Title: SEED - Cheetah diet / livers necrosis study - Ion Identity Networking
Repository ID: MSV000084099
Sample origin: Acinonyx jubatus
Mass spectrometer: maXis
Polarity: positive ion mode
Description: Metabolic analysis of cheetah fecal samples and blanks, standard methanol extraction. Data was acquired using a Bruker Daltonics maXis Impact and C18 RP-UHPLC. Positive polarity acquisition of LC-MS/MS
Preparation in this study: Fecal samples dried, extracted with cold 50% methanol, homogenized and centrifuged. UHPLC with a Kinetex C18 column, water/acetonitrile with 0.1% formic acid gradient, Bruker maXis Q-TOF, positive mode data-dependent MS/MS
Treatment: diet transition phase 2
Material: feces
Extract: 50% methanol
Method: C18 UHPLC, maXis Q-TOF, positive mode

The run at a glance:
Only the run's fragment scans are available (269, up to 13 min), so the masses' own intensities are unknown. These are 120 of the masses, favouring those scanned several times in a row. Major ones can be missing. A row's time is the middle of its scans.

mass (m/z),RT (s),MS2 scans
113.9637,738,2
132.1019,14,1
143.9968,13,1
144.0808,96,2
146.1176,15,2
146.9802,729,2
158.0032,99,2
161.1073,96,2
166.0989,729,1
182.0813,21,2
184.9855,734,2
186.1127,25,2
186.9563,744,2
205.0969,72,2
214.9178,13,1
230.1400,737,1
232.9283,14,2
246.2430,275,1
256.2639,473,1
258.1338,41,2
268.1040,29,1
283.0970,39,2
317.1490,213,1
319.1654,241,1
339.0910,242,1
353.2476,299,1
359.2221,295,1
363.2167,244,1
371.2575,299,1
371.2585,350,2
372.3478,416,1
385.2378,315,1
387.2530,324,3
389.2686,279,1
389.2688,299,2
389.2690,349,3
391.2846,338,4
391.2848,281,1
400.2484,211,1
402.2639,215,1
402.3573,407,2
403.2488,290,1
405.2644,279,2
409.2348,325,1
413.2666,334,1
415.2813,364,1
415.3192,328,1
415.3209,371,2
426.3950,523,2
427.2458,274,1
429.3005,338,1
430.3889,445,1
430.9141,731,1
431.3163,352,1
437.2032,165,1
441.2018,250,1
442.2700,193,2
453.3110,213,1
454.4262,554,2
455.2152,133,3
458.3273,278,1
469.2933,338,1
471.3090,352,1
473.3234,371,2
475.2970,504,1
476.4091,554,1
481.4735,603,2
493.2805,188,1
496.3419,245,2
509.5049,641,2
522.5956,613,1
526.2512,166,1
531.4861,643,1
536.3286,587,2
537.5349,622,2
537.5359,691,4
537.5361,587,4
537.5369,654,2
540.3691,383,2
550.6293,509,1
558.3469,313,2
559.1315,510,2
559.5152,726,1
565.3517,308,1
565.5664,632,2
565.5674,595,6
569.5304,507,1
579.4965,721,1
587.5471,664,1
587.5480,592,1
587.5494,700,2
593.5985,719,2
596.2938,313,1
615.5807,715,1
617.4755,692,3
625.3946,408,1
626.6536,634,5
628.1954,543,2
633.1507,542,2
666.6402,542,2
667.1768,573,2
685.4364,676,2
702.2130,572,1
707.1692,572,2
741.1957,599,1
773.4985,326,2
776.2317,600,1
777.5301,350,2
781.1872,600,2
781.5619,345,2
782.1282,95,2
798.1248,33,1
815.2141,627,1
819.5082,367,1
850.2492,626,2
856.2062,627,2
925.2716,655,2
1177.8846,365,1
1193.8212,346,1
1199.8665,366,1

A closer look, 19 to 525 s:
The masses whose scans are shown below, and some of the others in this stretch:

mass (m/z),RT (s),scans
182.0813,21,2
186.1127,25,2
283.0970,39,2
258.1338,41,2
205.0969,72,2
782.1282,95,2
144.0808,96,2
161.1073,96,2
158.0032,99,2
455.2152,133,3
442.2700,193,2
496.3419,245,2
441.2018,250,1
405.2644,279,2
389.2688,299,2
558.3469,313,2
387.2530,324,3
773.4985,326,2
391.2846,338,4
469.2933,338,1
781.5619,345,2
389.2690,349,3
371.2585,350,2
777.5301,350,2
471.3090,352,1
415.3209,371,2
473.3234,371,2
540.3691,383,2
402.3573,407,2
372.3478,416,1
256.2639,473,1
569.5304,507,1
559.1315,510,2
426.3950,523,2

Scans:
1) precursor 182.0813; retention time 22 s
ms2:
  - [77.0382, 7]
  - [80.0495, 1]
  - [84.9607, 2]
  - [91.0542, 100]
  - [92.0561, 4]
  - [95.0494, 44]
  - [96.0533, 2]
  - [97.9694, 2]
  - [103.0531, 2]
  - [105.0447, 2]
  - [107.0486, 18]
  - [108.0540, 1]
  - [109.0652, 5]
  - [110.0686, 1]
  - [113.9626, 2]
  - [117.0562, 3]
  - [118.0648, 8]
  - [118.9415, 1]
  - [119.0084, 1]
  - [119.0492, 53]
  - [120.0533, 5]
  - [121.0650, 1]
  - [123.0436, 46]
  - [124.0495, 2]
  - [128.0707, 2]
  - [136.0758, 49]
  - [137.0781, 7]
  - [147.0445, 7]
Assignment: [M+H]+, C9H11NO3, NC(Cc1ccc(O)cc1)C(=O)O, Tyrosine [level 2]. (Organic acids and derivatives > Carboxylic acids and derivatives).
Peaks:
- 77.0382 = C6H5+ phenyl
- 91.0542 = C7H7+ benzyl/tropylium
- 95.0494 = C6H7O+
- 107.0486 = C7H7O+ hydroxybenzyl
- 109.0652 = C7H9O+
- 119.0492 = C8H7O+
- 121.0650 = C8H9O+
- 123.0436 = C7H7O2+
- 136.0758 = C8H10NO+ tyrosine immonium
- 147.0445 = C9H7O2+

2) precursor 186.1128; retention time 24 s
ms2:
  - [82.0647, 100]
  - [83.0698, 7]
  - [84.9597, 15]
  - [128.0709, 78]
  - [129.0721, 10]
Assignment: Likely formula C9H15NO3 ([M+H]+, ion C9H16NO3+). Class: Carboxylic acids and derivatives.
Chance of each structure for C9H15NO3 [M+H]+:
- 1-methyl-5-(2-oxopropyl)pyrrolidine-2-carboxylic acid, CC(=O)CC1CCC(C(=O)O)N1C: 0.10
- 6-(2-oxopropyl)piperidine-2-carboxylic acid, CC(=O)CC1CCCC(C(=O)O)N1 (in silico): 0.05
- 2-amino-3-[(1S)-2-(2-oxopropyl)cyclopropyl]propanoic acid, CC(=O)CC1CC1CC(N)C(=O)O: 0.04
- none of these: 0.81
Peaks:
- 82.0647 = C5H8N+
- 128.0709 = C6H10NO2+

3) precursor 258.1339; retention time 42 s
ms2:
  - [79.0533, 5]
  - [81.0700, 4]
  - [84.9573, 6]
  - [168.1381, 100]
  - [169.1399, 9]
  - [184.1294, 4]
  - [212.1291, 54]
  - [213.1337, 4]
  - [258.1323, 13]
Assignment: Composition C12H20NO5+; not identified further.
Peaks:
- 79.0533 = C6H7+
- 168.1381 = C10H18NO+
- 212.1291 = C11H18NO3+
- 258.1323 = C12H20NO5+ (precursor)

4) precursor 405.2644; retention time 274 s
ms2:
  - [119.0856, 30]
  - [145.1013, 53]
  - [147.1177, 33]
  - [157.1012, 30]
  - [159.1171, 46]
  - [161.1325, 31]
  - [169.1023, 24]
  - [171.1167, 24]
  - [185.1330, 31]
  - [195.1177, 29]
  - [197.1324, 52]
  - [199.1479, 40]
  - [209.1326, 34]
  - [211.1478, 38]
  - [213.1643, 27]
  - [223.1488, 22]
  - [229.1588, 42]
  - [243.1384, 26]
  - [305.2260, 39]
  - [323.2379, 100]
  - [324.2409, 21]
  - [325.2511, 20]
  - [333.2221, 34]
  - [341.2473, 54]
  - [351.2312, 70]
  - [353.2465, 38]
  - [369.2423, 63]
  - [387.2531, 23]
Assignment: Tentative: 3a-7,12-diketo-cholanic-acid (C24H36O5, [M+H]+), CC(CCC(=O)O)C1CCC2C3C(=O)CC4CC(O)CCC4(C)C3CC(=O)C12C, or a close isomer. Belongs to Steroids and steroid derivatives.
Peaks:
- 145.1013 = C11H13+
- 147.1177 = C11H15+
- 157.1012 = C12H13+
- 159.1171 = C12H15+
- 169.1023 = C13H13+
- 171.1167 = C13H15+
- 185.1330 = C14H17+
- 195.1177 = C15H15+
- 197.1324 = C15H17+
- 199.1479 = C15H19+
- 209.1326 = C16H17+
- 211.1478 = C16H19+
- 229.1588 = C16H21O+
- 243.1384 = C16H19O2+
- 305.2260 = C23H29+
- 323.2379 = C23H31O+
- 333.2221 = C24H29O+
- 341.2473 = C23H33O2+
- 351.2312 = C24H31O2+
- 369.2423 = C24H33O3+
- 387.2531 = C24H35O4+

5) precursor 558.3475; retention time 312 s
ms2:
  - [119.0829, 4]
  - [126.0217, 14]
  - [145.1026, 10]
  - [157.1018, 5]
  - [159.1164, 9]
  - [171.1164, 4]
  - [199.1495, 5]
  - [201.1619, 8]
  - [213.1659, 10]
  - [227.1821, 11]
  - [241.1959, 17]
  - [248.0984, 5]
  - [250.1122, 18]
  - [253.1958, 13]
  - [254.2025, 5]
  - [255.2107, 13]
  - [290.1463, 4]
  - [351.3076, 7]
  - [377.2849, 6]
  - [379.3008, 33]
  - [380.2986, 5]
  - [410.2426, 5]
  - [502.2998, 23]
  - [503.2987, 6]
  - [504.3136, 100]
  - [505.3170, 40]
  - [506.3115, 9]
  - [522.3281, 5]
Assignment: Likely formula C29H51NO7S ([M+H]+, ion C29H52NO7S+). Class: Steroids and steroid derivatives.
Chance of each structure for C29H51NO7S [M+H]+:
- CC(CCCC(C)C1CCC2C3C(O)CC4CC(O)CCC4(C)C3CC(O)C12C)C(=O)NCCS(=O)(=O)O: 0.44
- none of these: 0.56
Peaks:
- 126.0217 = C2H8NO3S+
- 157.1018 = C12H13+
- 159.1164 = C12H15+
- 171.1164 = C13H15+
- 227.1821 = C14H27S+
- 241.1959 = C18H25+
- 253.1958 = C19H25+
- 255.2107 = C19H27+
- 351.3076 = C23H43S+
- 377.2849 = C27H37O+
- 379.3008 = C27H39O+
- 380.2986 = C23H42NOS+
- 504.3136 = C29H46NO4S+

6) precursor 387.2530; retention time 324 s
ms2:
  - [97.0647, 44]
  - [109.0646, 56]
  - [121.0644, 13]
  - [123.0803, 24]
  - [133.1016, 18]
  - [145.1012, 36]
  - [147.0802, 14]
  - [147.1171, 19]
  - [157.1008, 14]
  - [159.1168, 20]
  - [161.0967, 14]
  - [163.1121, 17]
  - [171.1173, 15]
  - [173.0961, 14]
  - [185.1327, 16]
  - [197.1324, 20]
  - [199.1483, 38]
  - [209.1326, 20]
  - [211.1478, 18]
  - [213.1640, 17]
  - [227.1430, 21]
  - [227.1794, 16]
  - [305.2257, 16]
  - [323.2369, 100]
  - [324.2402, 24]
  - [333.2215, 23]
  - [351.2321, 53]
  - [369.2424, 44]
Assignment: Composition C24H35O4+; not identified further. Class: Steroids and steroid derivatives.
Peaks:
- 97.0647 = C6H9O+
- 109.0646 = C7H9O+
- 121.0644 = C8H9O+
- 123.0803 = C8H11O+
- 133.1016 = C10H13+
- 145.1012 = C11H13+
- 147.0802 = C10H11O+
- 147.1171 = C11H15+
- 157.1008 = C12H13+
- 159.1168 = C12H15+
- 161.0967 = C11H13O+
- 163.1121 = C11H15O+
- 171.1173 = C13H15+
- 173.0961 = C12H13O+
- 185.1327 = C14H17+
- 197.1324 = C15H17+
- 199.1483 = C15H19+
- 209.1326 = C16H17+
- 211.1478 = C16H19+
- 213.1640 = C16H21+
- 227.1430 = C16H19O+
- 227.1794 = C17H23+
- 305.2257 = C23H29+
- 323.2369 = C23H31O+
- 333.2215 = C24H29O+
- 351.2321 = C24H31O2+
- 369.2424 = C24H33O3+

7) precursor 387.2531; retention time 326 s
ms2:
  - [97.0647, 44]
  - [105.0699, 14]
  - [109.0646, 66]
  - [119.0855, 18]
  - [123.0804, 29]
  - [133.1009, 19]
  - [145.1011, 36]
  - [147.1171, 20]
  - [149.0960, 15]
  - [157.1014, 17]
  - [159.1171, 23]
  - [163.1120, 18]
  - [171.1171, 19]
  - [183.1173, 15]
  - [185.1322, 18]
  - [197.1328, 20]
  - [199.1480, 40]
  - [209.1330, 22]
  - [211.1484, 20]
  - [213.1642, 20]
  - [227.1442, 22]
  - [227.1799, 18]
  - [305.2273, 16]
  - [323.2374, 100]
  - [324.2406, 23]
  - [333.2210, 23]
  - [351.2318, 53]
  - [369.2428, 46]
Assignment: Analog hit: 12-Ketolithocholic acid | CC(CCC(=O)O)C1CCC2C3CCC4CC(O)CCC4(C)C3CC(=O)C12C | [M+H-H2O]+ | delta +13.9793 | +O -H2. Ion formula C24H35O4+. The scaffold is a hypothesis.
Peaks:
- 105.0699 = C8H9+
- 119.0855 = C9H11+
- 123.0804 = C8H11O+
- 133.1009 = C10H13+
- 145.1011 = C11H13+
- 147.1171 = C11H15+
- 149.0960 = C10H13O+
- 157.1014 = C12H13+
- 159.1171 = C12H15+
- 163.1120 = C11H15O+
- 171.1171 = C13H15+
- 185.1322 = C14H17+
- 197.1328 = C15H17+
- 199.1480 = C15H19+
- 209.1330 = C16H17+
- 211.1484 = C16H19+
- 213.1642 = C16H21+
- 227.1799 = C17H23+
- 323.2374 = C23H31O+
- 333.2210 = C24H29O+
- 351.2318 = C24H31O2+
- 369.2428 = C24H33O3+

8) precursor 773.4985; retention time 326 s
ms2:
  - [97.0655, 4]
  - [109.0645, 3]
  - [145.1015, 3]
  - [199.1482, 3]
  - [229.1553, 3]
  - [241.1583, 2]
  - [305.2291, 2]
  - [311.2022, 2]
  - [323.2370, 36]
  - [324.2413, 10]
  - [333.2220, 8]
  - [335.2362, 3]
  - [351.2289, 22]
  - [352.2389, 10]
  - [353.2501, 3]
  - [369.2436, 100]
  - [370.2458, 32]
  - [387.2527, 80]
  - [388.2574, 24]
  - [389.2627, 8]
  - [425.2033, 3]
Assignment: Composition C48H69O8+; not identified further. Class: Steroids and steroid derivatives.
Peaks:
- 323.2370 = C23H31O+
- 333.2220 = C24H29O+
- 352.2389 = C24H32O2+•
- 369.2436 = C24H33O3+
- 387.2527 = C24H35O4+

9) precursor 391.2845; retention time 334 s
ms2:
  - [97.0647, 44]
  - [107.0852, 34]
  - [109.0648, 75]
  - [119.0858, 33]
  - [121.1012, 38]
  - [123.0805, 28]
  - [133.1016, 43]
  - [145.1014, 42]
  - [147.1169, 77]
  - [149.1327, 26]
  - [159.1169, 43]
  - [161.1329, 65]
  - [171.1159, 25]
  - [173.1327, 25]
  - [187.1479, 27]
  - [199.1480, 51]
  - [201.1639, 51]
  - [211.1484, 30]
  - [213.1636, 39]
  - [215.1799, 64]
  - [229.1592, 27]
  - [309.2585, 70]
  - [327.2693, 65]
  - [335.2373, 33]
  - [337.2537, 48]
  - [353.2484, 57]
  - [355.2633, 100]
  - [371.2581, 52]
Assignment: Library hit: 12-Ketolithocholic acid; C24H38O4; [M+H]+; OC(=O)CCC(C)C1CCC2C3CCC4CC(O)CCC4(C)C3CC(=O)C12C. Compound class: Steroids and steroid derivatives.
Peaks:
- 107.0852 = C8H11+
- 119.0858 = C9H11+
- 121.1012 = C9H13+
- 133.1016 = C10H13+
- 145.1014 = C11H13+
- 147.1169 = C11H15+
- 149.1327 = C11H17+
- 159.1169 = C12H15+
- 161.1329 = C12H17+
- 173.1327 = C13H17+
- 187.1479 = C14H19+
- 199.1480 = C15H19+
- 201.1639 = C15H21+
- 211.1484 = C16H19+
- 213.1636 = C16H21+
- 215.1799 = C16H23+
- 229.1592 = C16H21O+
- 309.2585 = C23H33+
- 327.2693 = C23H35O+
- 337.2537 = C24H33O+
- 355.2633 = C24H35O2+

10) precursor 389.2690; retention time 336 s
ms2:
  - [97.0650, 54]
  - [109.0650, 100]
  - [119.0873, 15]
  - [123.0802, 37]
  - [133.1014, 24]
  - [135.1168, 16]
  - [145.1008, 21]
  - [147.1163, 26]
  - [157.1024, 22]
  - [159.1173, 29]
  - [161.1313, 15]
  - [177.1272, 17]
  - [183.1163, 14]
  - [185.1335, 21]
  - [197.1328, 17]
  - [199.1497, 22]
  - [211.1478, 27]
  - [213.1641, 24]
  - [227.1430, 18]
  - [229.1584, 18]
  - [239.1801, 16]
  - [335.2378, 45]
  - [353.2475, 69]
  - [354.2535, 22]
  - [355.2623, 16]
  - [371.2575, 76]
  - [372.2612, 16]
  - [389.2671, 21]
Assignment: Composition C24H37O4+; not identified further. Class: Steroids and steroid derivatives.
Peaks:
- 97.0650 = C6H9O+
- 109.0650 = C7H9O+
- 123.0802 = C8H11O+
- 133.1014 = C10H13+
- 135.1168 = C10H15+
- 145.1008 = C11H13+
- 147.1163 = C11H15+
- 159.1173 = C12H15+
- 177.1272 = C12H17O+
- 183.1163 = C14H15+
- 185.1335 = C14H17+
- 197.1328 = C15H17+
- 211.1478 = C16H19+
- 213.1641 = C16H21+
- 227.1430 = C16H19O+
- 229.1584 = C16H21O+
- 239.1801 = C18H23+
- 335.2378 = C24H31O+
- 353.2475 = C24H33O2+
- 371.2575 = C24H35O3+
- 389.2671 = C24H37O4+ (precursor)

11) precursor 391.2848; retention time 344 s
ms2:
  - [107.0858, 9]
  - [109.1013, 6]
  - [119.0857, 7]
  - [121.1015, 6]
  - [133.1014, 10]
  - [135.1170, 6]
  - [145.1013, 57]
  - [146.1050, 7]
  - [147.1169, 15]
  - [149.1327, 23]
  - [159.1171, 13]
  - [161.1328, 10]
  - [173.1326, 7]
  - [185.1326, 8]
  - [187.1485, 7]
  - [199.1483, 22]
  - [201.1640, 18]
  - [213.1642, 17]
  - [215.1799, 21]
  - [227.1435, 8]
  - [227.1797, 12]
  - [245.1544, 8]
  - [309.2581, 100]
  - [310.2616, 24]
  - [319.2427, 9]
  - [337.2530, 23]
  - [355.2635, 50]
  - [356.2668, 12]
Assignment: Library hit: 12-Ketolithocholic acid; C24H38O4; [M+H]+; CC(CCC(=O)O)C1CCC2C3CCC4CC(O)CCC4(C)C3CC(=O)C12C. Belongs to Steroids and steroid derivatives.
Peaks:
- 107.0858 = C8H11+
- 109.1013 = C8H13+
- 119.0857 = C9H11+
- 121.1015 = C9H13+
- 133.1014 = C10H13+
- 135.1170 = C10H15+
- 145.1013 = C11H13+
- 147.1169 = C11H15+
- 149.1327 = C11H17+
- 159.1171 = C12H15+
- 161.1328 = C12H17+
- 173.1326 = C13H17+
- 185.1326 = C14H17+
- 187.1485 = C14H19+
- 199.1483 = C15H19+
- 201.1640 = C15H21+
- 213.1642 = C16H21+
- 215.1799 = C16H23+
- 227.1797 = C17H23+
- 245.1544 = C16H21O2+
- 309.2581 = C23H33+
- 319.2427 = C24H31+
- 337.2530 = C24H33O+
- 355.2635 = C24H35O2+

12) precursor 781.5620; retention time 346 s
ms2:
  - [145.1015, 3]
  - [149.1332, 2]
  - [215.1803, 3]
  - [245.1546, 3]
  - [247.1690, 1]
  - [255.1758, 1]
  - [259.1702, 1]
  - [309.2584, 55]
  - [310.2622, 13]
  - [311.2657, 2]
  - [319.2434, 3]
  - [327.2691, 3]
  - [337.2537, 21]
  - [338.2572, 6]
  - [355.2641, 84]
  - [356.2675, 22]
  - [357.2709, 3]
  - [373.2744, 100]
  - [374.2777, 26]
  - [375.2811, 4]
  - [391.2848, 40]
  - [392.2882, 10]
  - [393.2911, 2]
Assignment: Composition C48H77O8+; not identified further. Class: Steroids and steroid derivatives.
Peaks:
- 309.2584 = C23H33+
- 337.2537 = C24H33O+
- 355.2641 = C24H35O2+
- 373.2744 = C24H37O3+
- 391.2848 = C24H39O4+

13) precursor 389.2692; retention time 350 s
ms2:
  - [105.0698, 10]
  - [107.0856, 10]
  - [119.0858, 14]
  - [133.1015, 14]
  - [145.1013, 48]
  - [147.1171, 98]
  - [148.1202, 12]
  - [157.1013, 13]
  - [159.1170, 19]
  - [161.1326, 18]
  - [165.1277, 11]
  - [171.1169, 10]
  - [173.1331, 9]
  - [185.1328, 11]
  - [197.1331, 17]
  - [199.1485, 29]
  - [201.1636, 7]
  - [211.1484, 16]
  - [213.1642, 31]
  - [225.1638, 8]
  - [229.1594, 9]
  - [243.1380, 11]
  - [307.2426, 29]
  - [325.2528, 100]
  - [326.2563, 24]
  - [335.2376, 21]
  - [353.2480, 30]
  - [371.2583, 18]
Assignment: Composition C24H37O4+; not identified further. Class: Steroids and steroid derivatives.
Peaks:
- 105.0698 = C8H9+
- 107.0856 = C8H11+
- 119.0858 = C9H11+
- 133.1015 = C10H13+
- 145.1013 = C11H13+
- 147.1171 = C11H15+
- 157.1013 = C12H13+
- 159.1170 = C12H15+
- 161.1326 = C12H17+
- 165.1277 = C11H17O+
- 171.1169 = C13H15+
- 173.1331 = C13H17+
- 185.1328 = C14H17+
- 197.1331 = C15H17+
- 199.1485 = C15H19+
- 201.1636 = C15H21+
- 211.1484 = C16H19+
- 213.1642 = C16H21+
- 225.1638 = C17H21+
- 229.1594 = C16H21O+
- 243.1380 = C16H19O2+
- 307.2426 = C23H31+
- 325.2528 = C23H33O+
- 335.2376 = C24H31O+
- 353.2480 = C24H33O2+
- 371.2583 = C24H35O3+

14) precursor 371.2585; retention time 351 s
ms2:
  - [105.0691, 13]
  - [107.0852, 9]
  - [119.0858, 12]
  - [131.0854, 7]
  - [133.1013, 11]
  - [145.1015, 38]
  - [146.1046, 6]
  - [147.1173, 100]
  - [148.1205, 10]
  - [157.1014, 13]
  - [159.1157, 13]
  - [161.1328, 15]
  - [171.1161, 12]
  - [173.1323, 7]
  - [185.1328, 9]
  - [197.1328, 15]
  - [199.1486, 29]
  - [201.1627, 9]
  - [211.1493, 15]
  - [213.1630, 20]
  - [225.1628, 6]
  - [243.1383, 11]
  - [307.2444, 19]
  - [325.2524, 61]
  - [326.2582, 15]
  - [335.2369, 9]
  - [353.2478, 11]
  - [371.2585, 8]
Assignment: Composition C24H35O3+; not identified further. Class: Steroids and steroid derivatives.
Peaks:
- 105.0691 = C8H9+
- 107.0852 = C8H11+
- 119.0858 = C9H11+
- 131.0854 = C10H11+
- 133.1013 = C10H13+
- 145.1015 = C11H13+
- 147.1173 = C11H15+
- 157.1014 = C12H13+
- 161.1328 = C12H17+
- 171.1161 = C13H15+
- 173.1323 = C13H17+
- 185.1328 = C14H17+
- 197.1328 = C15H17+
- 199.1486 = C15H19+
- 211.1493 = C16H19+
- 213.1630 = C16H21+
- 243.1383 = C16H19O2+
- 325.2524 = C23H33O+
- 335.2369 = C24H31O+
- 353.2478 = C24H33O2+
- 371.2585 = C24H35O3+ (precursor)

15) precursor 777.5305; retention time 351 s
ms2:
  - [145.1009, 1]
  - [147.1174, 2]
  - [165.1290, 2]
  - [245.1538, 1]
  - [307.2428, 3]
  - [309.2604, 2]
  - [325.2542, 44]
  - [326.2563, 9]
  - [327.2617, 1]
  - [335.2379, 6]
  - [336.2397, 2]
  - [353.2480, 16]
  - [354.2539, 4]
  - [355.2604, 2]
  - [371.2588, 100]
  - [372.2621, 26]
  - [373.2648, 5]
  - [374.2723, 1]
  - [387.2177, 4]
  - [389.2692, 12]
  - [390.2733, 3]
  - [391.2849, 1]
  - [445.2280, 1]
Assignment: Composition C48H73O8+; not identified further. Class: Steroids and steroid derivatives.
Peaks:
- 335.2379 = C24H31O+
- 353.2480 = C24H33O2+
- 371.2588 = C24H35O3+
- 389.2692 = C24H37O4+

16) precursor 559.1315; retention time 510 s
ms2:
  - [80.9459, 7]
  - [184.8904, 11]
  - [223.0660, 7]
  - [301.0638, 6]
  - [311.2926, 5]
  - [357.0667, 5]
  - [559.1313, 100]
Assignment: Reads as siloxane background ion. A better scan would help confirm this.

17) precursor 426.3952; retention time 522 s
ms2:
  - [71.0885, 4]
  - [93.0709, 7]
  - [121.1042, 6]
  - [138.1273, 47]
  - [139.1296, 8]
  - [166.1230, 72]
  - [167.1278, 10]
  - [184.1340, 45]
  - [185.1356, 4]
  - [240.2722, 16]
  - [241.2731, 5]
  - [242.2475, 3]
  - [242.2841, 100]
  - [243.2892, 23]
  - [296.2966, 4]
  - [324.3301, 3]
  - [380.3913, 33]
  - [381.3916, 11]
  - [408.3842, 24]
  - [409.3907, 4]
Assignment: Likely formula C26H51NO3 ([M+H]+, ion C26H52NO3+). Class: Fatty Acyls.
Chance of each structure for C26H51NO3 [M+H]+:
- CCCCCCCCCCCCCCCCNC(=O)CCCCCCCCC(=O)O (in silico): 0.18
- none of these: 0.82
Peaks:
- 93.0709 = C7H9+
- 138.1273 = C9H16N+
- 166.1230 = C10H16NO+
- 184.1340 = C10H18NO2+
- 242.2841 = C16H36N+
- 408.3842 = C26H50NO2+

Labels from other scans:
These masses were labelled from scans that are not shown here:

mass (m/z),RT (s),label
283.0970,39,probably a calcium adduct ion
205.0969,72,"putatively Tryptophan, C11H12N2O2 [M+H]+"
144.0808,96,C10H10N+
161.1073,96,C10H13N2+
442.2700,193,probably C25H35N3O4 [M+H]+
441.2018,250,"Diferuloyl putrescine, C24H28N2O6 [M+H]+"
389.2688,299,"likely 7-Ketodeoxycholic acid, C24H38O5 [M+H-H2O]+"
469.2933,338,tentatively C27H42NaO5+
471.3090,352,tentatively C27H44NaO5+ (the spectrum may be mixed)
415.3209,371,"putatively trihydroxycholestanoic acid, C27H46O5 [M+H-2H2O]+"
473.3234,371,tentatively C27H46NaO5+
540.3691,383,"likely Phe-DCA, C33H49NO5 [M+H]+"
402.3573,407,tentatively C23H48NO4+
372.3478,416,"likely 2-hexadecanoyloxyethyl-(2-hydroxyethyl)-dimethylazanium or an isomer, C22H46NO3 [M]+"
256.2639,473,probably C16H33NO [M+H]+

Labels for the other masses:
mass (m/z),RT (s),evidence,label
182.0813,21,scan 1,"putatively Tyrosine, C9H11NO3 [M+H]+"
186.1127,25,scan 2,probably C9H15NO3 [M+H]+
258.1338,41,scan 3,C12H20NO5+
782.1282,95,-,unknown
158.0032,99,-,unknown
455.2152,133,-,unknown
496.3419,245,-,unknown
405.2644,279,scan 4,"tentatively 3a-7,12-diketo-cholanic-acid or an isomer, C24H36O5 [M+H]+"
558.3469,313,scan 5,probably C29H51NO7S [M+H]+
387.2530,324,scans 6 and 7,C24H35O4+
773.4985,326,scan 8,C48H69O8+
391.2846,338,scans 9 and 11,"putatively 12-Ketolithocholic acid, C24H38O4 [M+H]+"
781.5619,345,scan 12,C48H77O8+
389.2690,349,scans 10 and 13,C24H37O4+
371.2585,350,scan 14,C24H35O3+
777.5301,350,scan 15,C48H73O8+
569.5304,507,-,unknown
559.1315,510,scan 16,probably a siloxane background ion
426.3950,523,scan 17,probably C26H51NO3 [M+H]+